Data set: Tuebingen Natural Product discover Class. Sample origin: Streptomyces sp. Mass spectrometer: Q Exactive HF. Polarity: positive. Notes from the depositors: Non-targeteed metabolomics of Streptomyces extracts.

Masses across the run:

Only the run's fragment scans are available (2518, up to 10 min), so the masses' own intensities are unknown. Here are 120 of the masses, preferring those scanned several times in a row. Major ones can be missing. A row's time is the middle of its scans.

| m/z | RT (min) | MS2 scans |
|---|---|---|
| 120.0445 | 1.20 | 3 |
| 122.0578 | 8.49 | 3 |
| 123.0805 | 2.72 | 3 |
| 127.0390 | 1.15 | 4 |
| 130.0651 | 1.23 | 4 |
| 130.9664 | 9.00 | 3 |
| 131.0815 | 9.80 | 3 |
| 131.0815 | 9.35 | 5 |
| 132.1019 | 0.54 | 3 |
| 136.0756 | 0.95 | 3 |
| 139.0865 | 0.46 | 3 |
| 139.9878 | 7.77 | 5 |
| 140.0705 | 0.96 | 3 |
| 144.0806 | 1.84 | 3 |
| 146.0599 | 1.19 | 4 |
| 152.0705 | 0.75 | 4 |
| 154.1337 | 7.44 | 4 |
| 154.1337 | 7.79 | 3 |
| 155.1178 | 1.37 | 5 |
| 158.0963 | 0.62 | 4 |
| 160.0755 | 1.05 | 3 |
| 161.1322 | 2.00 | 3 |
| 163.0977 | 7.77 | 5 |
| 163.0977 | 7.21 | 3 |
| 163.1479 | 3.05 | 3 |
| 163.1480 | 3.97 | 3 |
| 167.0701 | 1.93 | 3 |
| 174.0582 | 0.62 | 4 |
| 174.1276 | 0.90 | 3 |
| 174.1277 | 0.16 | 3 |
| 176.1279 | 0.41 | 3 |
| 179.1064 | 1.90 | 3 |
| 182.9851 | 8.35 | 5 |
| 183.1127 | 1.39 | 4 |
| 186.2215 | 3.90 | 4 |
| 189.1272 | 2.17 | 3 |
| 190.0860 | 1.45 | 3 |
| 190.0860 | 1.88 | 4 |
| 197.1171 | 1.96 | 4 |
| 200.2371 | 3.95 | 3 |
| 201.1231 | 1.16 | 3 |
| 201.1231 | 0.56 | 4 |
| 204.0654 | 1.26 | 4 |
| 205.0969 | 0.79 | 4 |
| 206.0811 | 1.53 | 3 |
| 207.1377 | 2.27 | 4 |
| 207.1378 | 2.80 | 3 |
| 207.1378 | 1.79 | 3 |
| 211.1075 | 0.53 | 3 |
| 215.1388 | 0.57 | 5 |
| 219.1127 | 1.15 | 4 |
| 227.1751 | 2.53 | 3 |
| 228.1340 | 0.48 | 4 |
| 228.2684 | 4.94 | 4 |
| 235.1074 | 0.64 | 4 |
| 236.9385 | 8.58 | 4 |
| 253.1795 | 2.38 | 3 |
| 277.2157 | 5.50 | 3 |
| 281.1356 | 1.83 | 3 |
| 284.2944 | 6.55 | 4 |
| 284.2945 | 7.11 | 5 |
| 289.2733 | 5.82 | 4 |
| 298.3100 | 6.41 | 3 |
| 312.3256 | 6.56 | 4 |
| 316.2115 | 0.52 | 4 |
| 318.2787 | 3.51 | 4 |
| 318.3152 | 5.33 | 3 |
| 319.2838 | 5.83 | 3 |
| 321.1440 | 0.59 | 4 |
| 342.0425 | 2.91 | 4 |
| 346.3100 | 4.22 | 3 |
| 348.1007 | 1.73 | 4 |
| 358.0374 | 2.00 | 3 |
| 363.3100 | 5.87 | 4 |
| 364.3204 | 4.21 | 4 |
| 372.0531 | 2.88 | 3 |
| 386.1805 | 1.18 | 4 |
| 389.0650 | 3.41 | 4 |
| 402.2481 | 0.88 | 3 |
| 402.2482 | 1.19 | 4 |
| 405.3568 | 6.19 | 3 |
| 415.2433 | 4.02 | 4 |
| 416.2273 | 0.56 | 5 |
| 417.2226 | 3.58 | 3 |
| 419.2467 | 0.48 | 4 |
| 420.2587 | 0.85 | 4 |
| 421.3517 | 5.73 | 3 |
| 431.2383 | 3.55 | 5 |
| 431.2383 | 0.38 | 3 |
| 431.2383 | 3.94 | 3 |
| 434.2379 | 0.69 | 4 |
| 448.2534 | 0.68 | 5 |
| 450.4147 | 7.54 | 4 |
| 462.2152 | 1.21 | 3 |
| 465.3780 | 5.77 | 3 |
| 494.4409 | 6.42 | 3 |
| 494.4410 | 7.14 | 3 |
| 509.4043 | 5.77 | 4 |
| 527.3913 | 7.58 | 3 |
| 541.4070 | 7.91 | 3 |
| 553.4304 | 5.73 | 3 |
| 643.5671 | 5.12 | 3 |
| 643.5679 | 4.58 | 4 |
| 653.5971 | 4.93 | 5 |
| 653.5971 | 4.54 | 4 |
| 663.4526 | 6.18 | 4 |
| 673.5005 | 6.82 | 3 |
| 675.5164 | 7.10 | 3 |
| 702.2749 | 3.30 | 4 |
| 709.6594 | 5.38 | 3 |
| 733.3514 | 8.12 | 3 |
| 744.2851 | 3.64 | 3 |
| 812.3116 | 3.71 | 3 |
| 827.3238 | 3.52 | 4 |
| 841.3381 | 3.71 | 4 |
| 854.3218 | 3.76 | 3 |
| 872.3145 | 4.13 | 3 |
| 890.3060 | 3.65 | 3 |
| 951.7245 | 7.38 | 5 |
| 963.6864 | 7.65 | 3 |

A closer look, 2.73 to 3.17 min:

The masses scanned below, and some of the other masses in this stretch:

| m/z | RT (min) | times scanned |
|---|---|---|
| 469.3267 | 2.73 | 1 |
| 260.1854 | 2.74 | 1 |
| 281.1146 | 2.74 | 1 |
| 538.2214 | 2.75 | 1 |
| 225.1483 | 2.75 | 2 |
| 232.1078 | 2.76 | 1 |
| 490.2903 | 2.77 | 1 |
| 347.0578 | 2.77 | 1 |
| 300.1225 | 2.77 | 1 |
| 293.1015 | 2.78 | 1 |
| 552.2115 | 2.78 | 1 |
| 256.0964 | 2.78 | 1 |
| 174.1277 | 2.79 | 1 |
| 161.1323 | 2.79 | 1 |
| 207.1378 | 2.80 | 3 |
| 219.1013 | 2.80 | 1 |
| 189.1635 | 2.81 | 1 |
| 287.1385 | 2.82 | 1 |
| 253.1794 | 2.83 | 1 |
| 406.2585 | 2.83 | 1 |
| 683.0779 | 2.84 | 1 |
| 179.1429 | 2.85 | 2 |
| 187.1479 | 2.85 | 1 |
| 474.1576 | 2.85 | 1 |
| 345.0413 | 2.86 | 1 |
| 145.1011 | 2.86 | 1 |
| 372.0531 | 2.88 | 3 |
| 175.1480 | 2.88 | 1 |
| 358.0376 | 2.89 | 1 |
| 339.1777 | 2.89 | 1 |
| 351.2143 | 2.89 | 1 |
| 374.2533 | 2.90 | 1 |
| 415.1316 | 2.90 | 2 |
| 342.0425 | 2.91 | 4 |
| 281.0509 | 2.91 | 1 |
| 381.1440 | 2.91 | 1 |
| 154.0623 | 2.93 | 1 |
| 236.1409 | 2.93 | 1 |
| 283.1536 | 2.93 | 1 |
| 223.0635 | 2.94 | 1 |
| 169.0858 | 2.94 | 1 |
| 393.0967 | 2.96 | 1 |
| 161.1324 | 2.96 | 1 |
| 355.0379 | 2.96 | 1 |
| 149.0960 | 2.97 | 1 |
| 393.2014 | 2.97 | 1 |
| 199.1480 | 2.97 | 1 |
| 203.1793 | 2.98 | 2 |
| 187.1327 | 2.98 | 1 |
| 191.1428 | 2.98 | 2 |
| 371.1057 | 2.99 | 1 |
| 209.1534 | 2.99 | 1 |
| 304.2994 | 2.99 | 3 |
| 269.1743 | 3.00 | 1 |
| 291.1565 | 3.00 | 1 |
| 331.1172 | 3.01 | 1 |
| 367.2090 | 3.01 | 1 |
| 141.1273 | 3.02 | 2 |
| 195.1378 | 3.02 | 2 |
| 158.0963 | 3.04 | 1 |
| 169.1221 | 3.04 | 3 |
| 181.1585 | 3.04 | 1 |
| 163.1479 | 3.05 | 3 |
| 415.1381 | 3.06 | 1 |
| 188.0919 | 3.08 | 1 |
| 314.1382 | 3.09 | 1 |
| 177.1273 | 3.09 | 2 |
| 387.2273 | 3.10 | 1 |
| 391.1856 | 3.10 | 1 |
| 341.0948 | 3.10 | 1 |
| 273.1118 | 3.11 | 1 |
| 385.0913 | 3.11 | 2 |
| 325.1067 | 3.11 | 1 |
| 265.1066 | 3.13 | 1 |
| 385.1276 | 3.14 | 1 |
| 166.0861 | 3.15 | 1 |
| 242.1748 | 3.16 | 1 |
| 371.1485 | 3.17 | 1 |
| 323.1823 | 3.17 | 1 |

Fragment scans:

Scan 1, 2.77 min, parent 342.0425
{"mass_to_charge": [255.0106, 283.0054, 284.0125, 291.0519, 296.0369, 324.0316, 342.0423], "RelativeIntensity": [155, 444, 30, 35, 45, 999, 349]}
Precursor loses H2O to 324.0316. Formula candidates: C9H16N3O7S2+, score 0.14.

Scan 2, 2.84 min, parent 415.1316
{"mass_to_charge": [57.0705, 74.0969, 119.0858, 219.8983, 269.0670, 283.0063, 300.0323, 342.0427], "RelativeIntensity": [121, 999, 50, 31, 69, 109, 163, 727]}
Formula candidates: C21H23N2O5S+, score 0.74. Top candidate: [M+H]+ of C21H22N2O5S. If C21H23N2O5S+: fragments: 342.0427 C17H12NO5S+, 300.0323 C15H10NO4S+, 119.0858 C9H11+, 74.0969 C4H12N+, 57.0705 C4H9+.

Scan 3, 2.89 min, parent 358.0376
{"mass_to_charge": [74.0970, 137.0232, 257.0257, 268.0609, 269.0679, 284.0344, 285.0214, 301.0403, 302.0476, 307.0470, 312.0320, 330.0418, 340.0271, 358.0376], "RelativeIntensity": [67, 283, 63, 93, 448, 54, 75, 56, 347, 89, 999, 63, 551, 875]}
Ion C17H12NO6S+, likely [M+H]+ of C17H11NO6S; structure open.
Peaks:
137.0232: C7H5O3+
268.0609: C15H10NO4+ (loss of C2H2O2S)
269.0679: C15H11NO4+•
285.0214: C15H9O4S+ (loss of C2H3NO2)
302.0476: C15H12NO4S+ (loss of C2O2)
312.0320: C16H10NO4S+ (loss of CH2O2)
340.0271: C17H10NO5S+ (loss of H2O)
358.0376: C17H12NO6S+ precursor

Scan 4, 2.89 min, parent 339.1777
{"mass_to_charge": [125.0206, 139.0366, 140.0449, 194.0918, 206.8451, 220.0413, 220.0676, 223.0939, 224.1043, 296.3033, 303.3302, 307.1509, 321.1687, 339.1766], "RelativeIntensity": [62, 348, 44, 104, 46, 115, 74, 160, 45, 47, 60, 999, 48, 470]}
Ion C16H28NaO6+, likely [M+Na]+ of C16H28O6; structure open.

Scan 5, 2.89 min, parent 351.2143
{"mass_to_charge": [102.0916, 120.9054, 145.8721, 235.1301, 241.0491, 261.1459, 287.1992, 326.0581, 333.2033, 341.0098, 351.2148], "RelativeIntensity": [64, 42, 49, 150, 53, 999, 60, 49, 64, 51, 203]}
Low-mass fragments fit 102.0916 C5H12NO+. Formula candidates: C18H32NaO5+, score 0.19.

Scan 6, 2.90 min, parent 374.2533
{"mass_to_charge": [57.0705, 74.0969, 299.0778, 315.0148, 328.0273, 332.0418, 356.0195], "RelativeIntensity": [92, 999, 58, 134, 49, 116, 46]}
Low-mass fragments fit 74.0969 C4H12N+. Formula candidates: C19H36NO6+, score 0.11.

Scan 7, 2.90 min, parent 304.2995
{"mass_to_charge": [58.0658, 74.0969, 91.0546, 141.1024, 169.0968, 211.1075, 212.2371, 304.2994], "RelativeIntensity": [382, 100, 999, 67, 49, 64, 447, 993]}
Benzododecinium, CCCCCCCCCCCC[N+](C)(C)Cc1ccccc1 or a close isomer (C21H38N, [M]+).
Peaks:
58.0658: C3H8N+
74.0969: C4H12N+
91.0546: C7H7+
212.2371: C14H30N+ (loss of C7H8)
304.2994: C21H38N+ precursor

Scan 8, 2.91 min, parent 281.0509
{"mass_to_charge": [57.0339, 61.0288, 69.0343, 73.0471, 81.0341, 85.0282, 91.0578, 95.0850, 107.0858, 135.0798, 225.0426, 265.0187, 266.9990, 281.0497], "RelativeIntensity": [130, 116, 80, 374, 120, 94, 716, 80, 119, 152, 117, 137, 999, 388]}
Likely siloxane background ion.

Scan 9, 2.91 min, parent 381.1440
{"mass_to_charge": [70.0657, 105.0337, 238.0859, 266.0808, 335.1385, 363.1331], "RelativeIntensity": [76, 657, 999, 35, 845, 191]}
Ion C21H21N2O5+, likely [M+H]+ of C21H20N2O5; structure open.
Peaks:
70.0657: C4H8N+
105.0337: C7H5O+
238.0859: C15H12NO2+
335.1385: C20H19N2O3+ (loss of CH2O2)

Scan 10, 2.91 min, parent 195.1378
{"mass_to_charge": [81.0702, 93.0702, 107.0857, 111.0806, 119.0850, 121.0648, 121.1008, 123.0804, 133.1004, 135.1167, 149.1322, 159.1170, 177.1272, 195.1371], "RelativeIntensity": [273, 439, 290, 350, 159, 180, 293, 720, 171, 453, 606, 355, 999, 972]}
Composition C12H19O2+; not identified further.
Peaks:
81.0702: C6H9+
93.0702: C7H9+
107.0857: C8H11+ (loss of C4H8O2)
111.0806: C7H11O+ (loss of C5H8O)
119.0850: C9H11+ (loss of C3H8O2)
121.0648: C8H9O+ (loss of C4H10O)
121.1008: C9H13+ (loss of C3H6O2)
123.0804: C8H11O+ (loss of C4H8O)
133.1004: C10H13+ (loss of C2H6O2)
135.1167: C10H15+ (loss of C2H4O2)
149.1322: C11H17+ (loss of CH2O2)
159.1170: C12H15+ (loss of 2 H2O)
177.1272: C12H17O+ (loss of H2O)
195.1371: C12H19O2+ precursor

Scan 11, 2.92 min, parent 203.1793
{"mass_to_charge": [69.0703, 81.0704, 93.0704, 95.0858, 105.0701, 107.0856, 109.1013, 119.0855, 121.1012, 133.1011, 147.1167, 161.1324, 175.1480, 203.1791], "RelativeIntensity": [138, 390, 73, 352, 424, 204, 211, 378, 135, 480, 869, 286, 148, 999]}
Composition C15H23+; not identified further.
Peaks:
69.0703: C5H9+
81.0704: C6H9+
93.0704: C7H9+
95.0858: C7H11+
105.0701: C8H9+ (loss of C7H14)
107.0856: C8H11+ (loss of C7H12)
109.1013: C8H13+ (loss of C7H10)
119.0855: C9H11+ (loss of C6H12)
121.1012: C9H13+ (loss of C6H10)
133.1011: C10H13+ (loss of C5H10)
147.1167: C11H15+ (loss of C4H8)
161.1324: C12H17+ (loss of C3H6)
175.1480: C13H19+ (loss of C2H4)
203.1791: C15H23+ precursor

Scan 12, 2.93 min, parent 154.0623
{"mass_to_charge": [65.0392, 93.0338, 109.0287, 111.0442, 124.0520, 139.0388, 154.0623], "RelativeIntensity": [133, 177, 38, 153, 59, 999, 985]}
Low-mass fragments fit 139.0388 C7H7O3+, 111.0442 C6H7O2+, 93.0338 C6H5O+.

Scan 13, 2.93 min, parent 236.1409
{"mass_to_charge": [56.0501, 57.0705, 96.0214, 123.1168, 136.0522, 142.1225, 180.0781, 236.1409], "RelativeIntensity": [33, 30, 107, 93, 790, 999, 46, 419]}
Low-mass fragments fit 142.1225 C8H16NO+, 123.1168 C9H15+.

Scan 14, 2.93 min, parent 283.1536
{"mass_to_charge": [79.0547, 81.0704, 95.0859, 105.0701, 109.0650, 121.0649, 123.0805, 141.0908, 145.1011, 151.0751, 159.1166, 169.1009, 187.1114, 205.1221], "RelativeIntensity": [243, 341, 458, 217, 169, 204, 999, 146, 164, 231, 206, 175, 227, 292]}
Ion C15H23O5+, likely [M+H]+ of C15H22O5; structure open.
Peaks:
79.0547: C6H7+
81.0704: C6H9+
95.0859: C7H11+
105.0701: C8H9+
109.0650: C7H9O+
121.0649: C8H9O+
123.0805: C8H11O+
141.0908: C8H13O2+
145.1011: C11H13+
151.0751: C9H11O2+
159.1166: C12H15+
169.1009: C13H13+
187.1114: C13H15O+
205.1221: C13H17O2+ (loss of C2H6O3)

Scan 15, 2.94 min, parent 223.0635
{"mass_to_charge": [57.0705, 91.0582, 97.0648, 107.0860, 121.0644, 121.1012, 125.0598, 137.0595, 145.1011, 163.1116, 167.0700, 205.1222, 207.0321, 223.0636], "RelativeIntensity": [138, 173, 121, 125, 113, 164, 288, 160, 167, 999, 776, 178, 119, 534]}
Low-mass fragments fit 107.0860 C8H11+, 97.0648 C6H9O+.

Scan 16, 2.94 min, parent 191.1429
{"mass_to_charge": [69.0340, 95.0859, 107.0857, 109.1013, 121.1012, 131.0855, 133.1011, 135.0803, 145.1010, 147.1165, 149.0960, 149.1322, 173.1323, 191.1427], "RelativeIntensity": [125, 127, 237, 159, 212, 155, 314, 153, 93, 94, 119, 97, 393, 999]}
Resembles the [M+H-2H2O]+ spectrum of Dihydrojasmonic Acid (CCCCCC1C(=O)CCC1CC(=O)O, m/z 177.1274); the precursor differs by +CH2. That gives C13H19O+. Suggests one more CH2 (methylated form or homolog). Treat the relationship as a lead only.
Peaks:
69.0340: C4H5O+
95.0859: C7H11+ (loss of C6H8O)
107.0857: C8H11+ (loss of C5H8O)
109.1013: C8H13+ (loss of C5H6O)
121.1012: C9H13+ (loss of C4H6O)
131.0855: C10H11+ (loss of C3H8O)
133.1011: C10H13+ (loss of C3H6O)
135.0803: C9H11O+ (loss of C4H8)
145.1010: C11H13+ (loss of C2H6O)
147.1165: C11H15+ (loss of C2H4O)
149.0960: C10H13O+ (loss of C3H6)
149.1322: C11H17+ (loss of C2H2O)
173.1323: C13H17+ (loss of H2O)
191.1427: C13H19O+ precursor

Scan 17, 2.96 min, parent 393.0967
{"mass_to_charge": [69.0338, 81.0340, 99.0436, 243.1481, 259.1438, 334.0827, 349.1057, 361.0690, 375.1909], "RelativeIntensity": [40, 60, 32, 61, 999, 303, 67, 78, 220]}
Best ion formula, uncertain: C22H17O7+. A better scan would help confirm this. Some main peaks are unassigned, so the spectrum may be mixed.

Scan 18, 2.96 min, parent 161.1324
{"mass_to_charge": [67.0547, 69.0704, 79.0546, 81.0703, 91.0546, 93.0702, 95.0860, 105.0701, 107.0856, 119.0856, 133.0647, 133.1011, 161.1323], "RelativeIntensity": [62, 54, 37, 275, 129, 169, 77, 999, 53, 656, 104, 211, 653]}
Composition C12H17+; not identified further.
Peaks:
67.0547: C5H7+ (loss of C7H10)
69.0704: C5H9+ (loss of C7H8)
81.0703: C6H9+ (loss of C6H8)
91.0546: C7H7+ (loss of C5H10)
93.0702: C7H9+ (loss of C5H8)
95.0860: C7H11+ (loss of C5H6)
105.0701: C8H9+ (loss of C4H8)
107.0856: C8H11+ (loss of C4H6)
119.0856: C9H11+ (loss of C3H6)
133.1011: C10H13+ (loss of C2H4)
161.1323: C12H17+ precursor

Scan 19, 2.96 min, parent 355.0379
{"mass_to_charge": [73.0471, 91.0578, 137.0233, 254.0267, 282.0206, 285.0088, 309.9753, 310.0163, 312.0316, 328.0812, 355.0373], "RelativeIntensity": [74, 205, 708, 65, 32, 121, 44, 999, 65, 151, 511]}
Precursor loses CH3NO to 310.0163. Formula candidates: C17H11N2O5S+, score 0.54. Top candidate: [M+H]+ of C17H10N2O5S. If C17H11N2O5S+: peaks explained: 254.0267 C14H8NO2S+, 137.0233 C7H5O3+.

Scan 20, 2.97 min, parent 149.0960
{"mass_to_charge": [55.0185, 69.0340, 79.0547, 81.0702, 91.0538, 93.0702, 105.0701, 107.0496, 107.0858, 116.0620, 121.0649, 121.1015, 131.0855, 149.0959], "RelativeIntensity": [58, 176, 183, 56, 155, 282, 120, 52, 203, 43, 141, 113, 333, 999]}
Composition C10H13O+; not identified further.
Peaks:
55.0185: C3H3O+ (loss of C7H10)
69.0340: C4H5O+ (loss of C6H8)
79.0547: C6H7+ (loss of C4H6O)
81.0702: C6H9+ (loss of C4H4O)
91.0538: C7H7+ (loss of C3H6O)
93.0702: C7H9+ (loss of C3H4O)
105.0701: C8H9+ (loss of C2H4O)
107.0496: C7H7O+ (loss of C3H6)
107.0858: C8H11+ (loss of C2H2O)
116.0620: C9H8+•
121.0649: C8H9O+ (loss of C2H4)
121.1015: C9H13+ (loss of CO)
131.0855: C10H11+ (loss of H2O)
149.0959: C10H13O+ precursor

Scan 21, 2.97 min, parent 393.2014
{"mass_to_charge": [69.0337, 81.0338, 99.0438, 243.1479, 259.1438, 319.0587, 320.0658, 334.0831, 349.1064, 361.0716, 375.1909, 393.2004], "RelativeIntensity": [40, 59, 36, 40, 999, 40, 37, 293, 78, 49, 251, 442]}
Ion C20H29N2O6+, likely [M+H]+ of C20H28N2O6; structure open.
Peaks:
69.0337: C4H5O+
81.0338: C5H5O+
259.1438: C15H19N2O2+
375.1909: C20H27N2O5+ (loss of H2O)
393.2004: C20H29N2O6+ precursor
Candidates for C20H28N2O6 [M+H]+, with the chance of each:
Hunanamycin A, Cc1cc2c3c(c1C)C(C)(C)CCn3c(=O)c(=O)n2CC(O)C(O)C(O)CO: 0.49
Cc1cc2nc(OCC(O)C(O)C(O)CO)c(=O)n3c2c(c1C)C(C)(C)CC3: 0.17
none of these: 0.34

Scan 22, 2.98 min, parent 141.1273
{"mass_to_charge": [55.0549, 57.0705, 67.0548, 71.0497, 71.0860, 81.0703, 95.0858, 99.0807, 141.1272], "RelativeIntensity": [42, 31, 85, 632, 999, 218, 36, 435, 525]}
Composition C9H17O+; not identified further. May be an in-source fragment.
Peaks:
55.0549: C4H7+ (loss of C5H10O)
67.0548: C5H7+ (loss of C4H10O)
71.0497: C4H7O+ (loss of C5H10)
71.0860: C5H11+ (loss of C4H6O)
81.0703: C6H9+ (loss of C3H8O)
99.0807: C6H11O+ (loss of C3H6)
141.1272: C9H17O+ precursor

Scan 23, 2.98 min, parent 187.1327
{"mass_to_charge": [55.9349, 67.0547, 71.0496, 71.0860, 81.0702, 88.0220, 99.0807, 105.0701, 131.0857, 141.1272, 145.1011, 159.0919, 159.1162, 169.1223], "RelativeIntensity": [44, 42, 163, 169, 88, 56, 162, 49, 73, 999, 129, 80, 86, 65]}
Composition C10H19O3+; not identified further. A better scan would help confirm this.
Peaks:
67.0547: C5H7+
71.0496: C4H7O+
71.0860: C5H11+
81.0702: C6H9+
99.0807: C6H11O+ (loss of C4H8O2)
105.0701: C8H9+
141.1272: C9H17O+ (loss of CH2O2)
169.1223: C10H17O2+ (loss of H2O)

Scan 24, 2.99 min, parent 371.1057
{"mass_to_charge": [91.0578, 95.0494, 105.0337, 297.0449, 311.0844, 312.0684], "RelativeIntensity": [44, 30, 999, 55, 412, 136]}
Best ion formula, uncertain: C19H19N2O4S+.
Peaks:
91.0578: C4H11S+
105.0337: C7H5O+
311.0844: C17H15N2O2S+ (loss of C2H4O2)
312.0684: C17H14NO3S+ (loss of C2H5NO)

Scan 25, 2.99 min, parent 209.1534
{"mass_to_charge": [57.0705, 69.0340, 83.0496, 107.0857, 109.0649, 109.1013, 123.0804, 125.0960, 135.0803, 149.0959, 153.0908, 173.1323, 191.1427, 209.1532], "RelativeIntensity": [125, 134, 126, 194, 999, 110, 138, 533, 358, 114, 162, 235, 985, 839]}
Composition C13H21O2+; not identified further.
Peaks:
57.0705: C4H9+
69.0340: C4H5O+
83.0496: C5H7O+
107.0857: C8H11+
109.0649: C7H9O+
109.1013: C8H13+
123.0804: C8H11O+ (loss of C5H10O)
125.0960: C8H13O+ (loss of C5H8O)
135.0803: C9H11O+ (loss of C4H10O)
149.0959: C10H13O+ (loss of C3H8O)
153.0908: C9H13O2+ (loss of C4H8)
173.1323: C13H17+ (loss of 2 H2O)
191.1427: C13H19O+ (loss of H2O)
209.1532: C13H21O2+ precursor

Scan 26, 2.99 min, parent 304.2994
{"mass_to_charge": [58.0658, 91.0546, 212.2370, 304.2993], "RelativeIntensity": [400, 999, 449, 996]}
Benzododecinium, CCCCCCCCCCCC[N+](C)(C)Cc1ccccc1 or a close isomer (C21H38N, [M]+).
Peaks:
58.0658: C3H8N+
91.0546: C7H7+
212.2370: C14H30N+ (loss of C7H8)
304.2993: C21H38N+ precursor

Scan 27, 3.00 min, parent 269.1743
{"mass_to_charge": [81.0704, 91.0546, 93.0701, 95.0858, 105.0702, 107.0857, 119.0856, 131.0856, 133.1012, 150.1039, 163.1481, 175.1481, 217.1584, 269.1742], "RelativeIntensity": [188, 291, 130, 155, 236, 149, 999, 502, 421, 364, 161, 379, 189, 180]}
Composition C15H25O4+; not identified further.
Peaks:
81.0704: C6H9+
91.0546: C7H7+
93.0701: C7H9+
95.0858: C7H11+
105.0702: C8H9+
107.0857: C8H11+
119.0856: C9H11+
131.0856: C10H11+
133.1012: C10H13+
150.1039: C10H14O+•
163.1481: C12H19+
175.1481: C13H19+ (loss of C2H6O4)
269.1742: C15H25O4+ precursor

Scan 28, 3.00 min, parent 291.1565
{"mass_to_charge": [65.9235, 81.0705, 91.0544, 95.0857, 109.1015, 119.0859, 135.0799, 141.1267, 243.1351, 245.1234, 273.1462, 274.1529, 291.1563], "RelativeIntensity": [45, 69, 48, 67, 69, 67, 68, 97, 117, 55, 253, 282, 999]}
Ion C15H24NaO4+, likely [M+Na]+ of C15H24O4; structure open.
Peaks:
81.0705: C6H9+
91.0544: C7H7+
95.0857: C7H11+
109.1015: C8H13+
119.0859: C9H11+
135.0799: C9H11O+
141.1267: C9H17O+
243.1351: C14H20NaO2+ (loss of CH4O2)
273.1462: C15H22NaO3+ (loss of H2O)
291.1563: C15H24NaO4+ precursor

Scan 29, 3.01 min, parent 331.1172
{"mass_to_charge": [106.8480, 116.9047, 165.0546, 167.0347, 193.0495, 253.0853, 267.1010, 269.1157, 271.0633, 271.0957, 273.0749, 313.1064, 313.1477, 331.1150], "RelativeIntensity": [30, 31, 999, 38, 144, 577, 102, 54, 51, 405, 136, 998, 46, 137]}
Composition C18H19O6+; not identified further.
Peaks:
165.0546: C9H9O3+
193.0495: C10H9O4+
253.0853: C16H13O3+ (loss of C2H6O3)
267.1010: C17H15O3+ (loss of CH2O2 + H2O)
331.1150: C18H19O6+ precursor

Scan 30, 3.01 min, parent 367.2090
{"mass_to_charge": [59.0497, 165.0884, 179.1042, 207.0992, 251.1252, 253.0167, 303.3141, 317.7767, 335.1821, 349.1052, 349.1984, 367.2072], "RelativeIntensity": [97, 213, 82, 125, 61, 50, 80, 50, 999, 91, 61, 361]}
Ion C18H32NaO6+, likely [M+Na]+ of C18H32O6; structure open.

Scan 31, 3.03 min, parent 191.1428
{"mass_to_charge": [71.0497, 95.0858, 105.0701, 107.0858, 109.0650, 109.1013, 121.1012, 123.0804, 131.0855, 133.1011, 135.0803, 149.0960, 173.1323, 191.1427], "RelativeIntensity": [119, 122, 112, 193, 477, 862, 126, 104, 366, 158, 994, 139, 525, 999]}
Composition C13H19O+; not identified further.
Peaks:
71.0497: C4H7O+
95.0858: C7H11+ (loss of C6H8O)
105.0701: C8H9+ (loss of C5H10O)
107.0858: C8H11+ (loss of C5H8O)
109.0650: C7H9O+ (loss of C6H10)
109.1013: C8H13+ (loss of C5H6O)
121.1012: C9H13+ (loss of C4H6O)
123.0804: C8H11O+ (loss of C5H8)
131.0855: C10H11+ (loss of C3H8O)
133.1011: C10H13+ (loss of C3H6O)
135.0803: C9H11O+ (loss of C4H8)
149.0960: C10H13O+ (loss of C3H6)
173.1323: C13H17+ (loss of H2O)
191.1427: C13H19O+ precursor

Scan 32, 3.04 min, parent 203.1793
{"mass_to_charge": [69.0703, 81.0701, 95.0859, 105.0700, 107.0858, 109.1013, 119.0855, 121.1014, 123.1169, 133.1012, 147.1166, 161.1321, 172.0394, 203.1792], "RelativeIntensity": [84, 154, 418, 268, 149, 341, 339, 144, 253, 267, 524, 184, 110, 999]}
Composition C15H23+; not identified further.
Peaks:
69.0703: C5H9+
81.0701: C6H9+
95.0859: C7H11+
105.0700: C8H9+ (loss of C7H14)
107.0858: C8H11+ (loss of C7H12)
109.1013: C8H13+ (loss of C7H10)
119.0855: C9H11+ (loss of C6H12)
121.1014: C9H13+ (loss of C6H10)
123.1169: C9H15+ (loss of C6H8)
133.1012: C10H13+ (loss of C5H10)
147.1166: C11H15+ (loss of C4H8)
161.1321: C12H17+ (loss of C3H6)
203.1792: C15H23+ precursor

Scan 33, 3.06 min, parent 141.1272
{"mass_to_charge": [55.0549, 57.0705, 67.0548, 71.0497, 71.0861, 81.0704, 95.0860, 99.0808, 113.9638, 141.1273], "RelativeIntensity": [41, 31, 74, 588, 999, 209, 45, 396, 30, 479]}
Composition C9H17O+; not identified further. May be an in-source fragment.
Peaks:
55.0549: C4H7+ (loss of C5H10O)
67.0548: C5H7+ (loss of C4H10O)
71.0497: C4H7O+ (loss of C5H10)
71.0861: C5H11+ (loss of C4H6O)
81.0704: C6H9+ (loss of C3H8O)
95.0860: C7H11+ (loss of C2H6O)
99.0808: C6H11O+ (loss of C3H6)
141.1273: C9H17O+ precursor

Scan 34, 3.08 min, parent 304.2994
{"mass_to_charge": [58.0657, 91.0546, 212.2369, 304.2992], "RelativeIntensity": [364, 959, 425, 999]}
Benzododecinium, CCCCCCCCCCCC[N+](C)(C)Cc1ccccc1 or a close isomer (C21H38N, [M]+).
Peaks:
58.0657: C3H8N+
91.0546: C7H7+
212.2369: C14H30N+ (loss of C7H8)
304.2992: C21H38N+ precursor

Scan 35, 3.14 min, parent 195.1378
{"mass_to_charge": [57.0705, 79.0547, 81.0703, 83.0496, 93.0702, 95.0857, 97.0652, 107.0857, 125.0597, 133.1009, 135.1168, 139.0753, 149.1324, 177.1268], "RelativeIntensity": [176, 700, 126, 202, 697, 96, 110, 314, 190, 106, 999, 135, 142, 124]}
Composition C12H19O2+; not identified further.
Peaks:
57.0705: C4H9+
79.0547: C6H7+
81.0703: C6H9+
83.0496: C5H7O+
93.0702: C7H9+
95.0857: C7H11+
97.0652: C6H9O+ (loss of C6H10O)
107.0857: C8H11+ (loss of C4H8O2)
125.0597: C7H9O2+ (loss of C5H10)
133.1009: C10H13+ (loss of C2H6O2)
135.1168: C10H15+ (loss of C2H4O2)
139.0753: C8H11O2+ (loss of C4H8)
149.1324: C11H17+ (loss of CH2O2)
177.1268: C12H17O+ (loss of H2O)

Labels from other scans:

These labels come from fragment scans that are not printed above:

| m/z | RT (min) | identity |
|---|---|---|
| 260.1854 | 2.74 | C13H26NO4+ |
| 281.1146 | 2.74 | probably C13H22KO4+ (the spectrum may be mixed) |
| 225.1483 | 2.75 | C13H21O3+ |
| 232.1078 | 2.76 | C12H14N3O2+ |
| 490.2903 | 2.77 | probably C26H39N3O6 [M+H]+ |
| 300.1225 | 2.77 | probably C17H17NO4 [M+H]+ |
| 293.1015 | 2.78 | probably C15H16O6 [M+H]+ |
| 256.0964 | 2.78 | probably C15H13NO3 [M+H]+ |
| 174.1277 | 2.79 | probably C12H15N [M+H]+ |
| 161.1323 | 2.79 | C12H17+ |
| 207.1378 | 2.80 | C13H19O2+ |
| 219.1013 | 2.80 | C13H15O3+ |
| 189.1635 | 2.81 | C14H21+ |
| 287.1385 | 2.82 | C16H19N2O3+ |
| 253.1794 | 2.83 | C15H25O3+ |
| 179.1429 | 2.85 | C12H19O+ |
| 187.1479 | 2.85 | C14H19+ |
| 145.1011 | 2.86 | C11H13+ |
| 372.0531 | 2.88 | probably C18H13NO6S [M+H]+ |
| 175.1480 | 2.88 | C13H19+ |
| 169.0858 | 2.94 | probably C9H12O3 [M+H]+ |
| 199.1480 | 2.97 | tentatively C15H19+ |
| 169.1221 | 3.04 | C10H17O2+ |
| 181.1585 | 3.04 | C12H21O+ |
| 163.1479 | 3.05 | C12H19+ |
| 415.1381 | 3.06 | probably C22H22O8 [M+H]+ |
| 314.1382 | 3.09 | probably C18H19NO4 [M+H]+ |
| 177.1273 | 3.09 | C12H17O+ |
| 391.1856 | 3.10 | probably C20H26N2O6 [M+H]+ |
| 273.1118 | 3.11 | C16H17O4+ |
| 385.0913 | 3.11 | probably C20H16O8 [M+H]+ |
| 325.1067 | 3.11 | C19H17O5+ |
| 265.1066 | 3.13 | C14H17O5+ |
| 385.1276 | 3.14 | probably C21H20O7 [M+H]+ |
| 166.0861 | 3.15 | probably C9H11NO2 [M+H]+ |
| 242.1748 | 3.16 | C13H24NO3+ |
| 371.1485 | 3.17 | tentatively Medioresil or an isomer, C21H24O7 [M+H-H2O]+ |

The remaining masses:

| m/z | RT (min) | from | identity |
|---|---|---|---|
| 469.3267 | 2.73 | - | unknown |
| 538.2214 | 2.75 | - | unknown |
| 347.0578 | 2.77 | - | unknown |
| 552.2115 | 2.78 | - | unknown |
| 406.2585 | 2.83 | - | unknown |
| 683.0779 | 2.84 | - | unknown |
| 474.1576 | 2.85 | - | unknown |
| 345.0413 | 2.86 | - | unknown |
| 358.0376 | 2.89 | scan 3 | probably C17H11NO6S [M+H]+ |
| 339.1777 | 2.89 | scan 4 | probably C16H28O6 [M+Na]+ |
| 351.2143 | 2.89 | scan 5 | unknown |
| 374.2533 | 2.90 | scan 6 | unknown |
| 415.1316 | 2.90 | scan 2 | unknown |
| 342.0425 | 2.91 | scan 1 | unknown |
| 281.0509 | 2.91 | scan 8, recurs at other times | probably a siloxane background ion (perhaps background, or a peak's tail) |
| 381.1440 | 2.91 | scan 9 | probably C21H20N2O5 [M+H]+ |
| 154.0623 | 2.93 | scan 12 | unknown |
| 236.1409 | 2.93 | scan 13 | unknown |
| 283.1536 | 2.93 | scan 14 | probably C15H22O5 [M+H]+ |
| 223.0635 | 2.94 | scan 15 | unknown |
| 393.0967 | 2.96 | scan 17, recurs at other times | tentatively C22H17O7+ (the spectrum may be mixed) (perhaps background, or a peak's tail) |
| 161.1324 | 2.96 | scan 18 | C12H17+ |
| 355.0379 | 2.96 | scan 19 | unknown |
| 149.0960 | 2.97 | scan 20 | C10H13O+ |
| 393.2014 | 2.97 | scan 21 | probably C20H28N2O6 [M+H]+ |
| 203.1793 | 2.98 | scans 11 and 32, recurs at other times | C15H23+ (perhaps background, or a peak's tail) |
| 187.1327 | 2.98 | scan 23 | probably C10H19O3+ |
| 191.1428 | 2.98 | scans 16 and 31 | C13H19O+ |
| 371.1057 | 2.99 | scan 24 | tentatively C19H19N2O4S+ |
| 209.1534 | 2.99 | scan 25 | C13H21O2+ |
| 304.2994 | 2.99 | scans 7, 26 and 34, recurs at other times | Benzododecinium or an isomer, C21H38N [M]+, usually a lab contaminant (perhaps background, or a peak's tail) |
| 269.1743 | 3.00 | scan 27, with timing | probably [M+H]+ of the molecule that gives 291.1565 (C15H24O4) |
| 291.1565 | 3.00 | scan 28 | probably C15H24O4 [M+Na]+ |
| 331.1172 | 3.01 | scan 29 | C18H19O6+ |
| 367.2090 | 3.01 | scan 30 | probably C18H32O6 [M+Na]+ |
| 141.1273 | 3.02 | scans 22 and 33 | C9H17O+ |
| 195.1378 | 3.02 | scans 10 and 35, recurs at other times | C12H19O2+ (perhaps background, or a peak's tail) |
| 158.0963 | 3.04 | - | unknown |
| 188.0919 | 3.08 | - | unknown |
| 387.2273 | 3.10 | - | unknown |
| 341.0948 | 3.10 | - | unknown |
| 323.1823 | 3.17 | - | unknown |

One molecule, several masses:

- At 3.00 min, 2 masses probably come from one molecule, C15H24O4: 291.1565 [M+Na]+ and 269.1743 [M+H]+.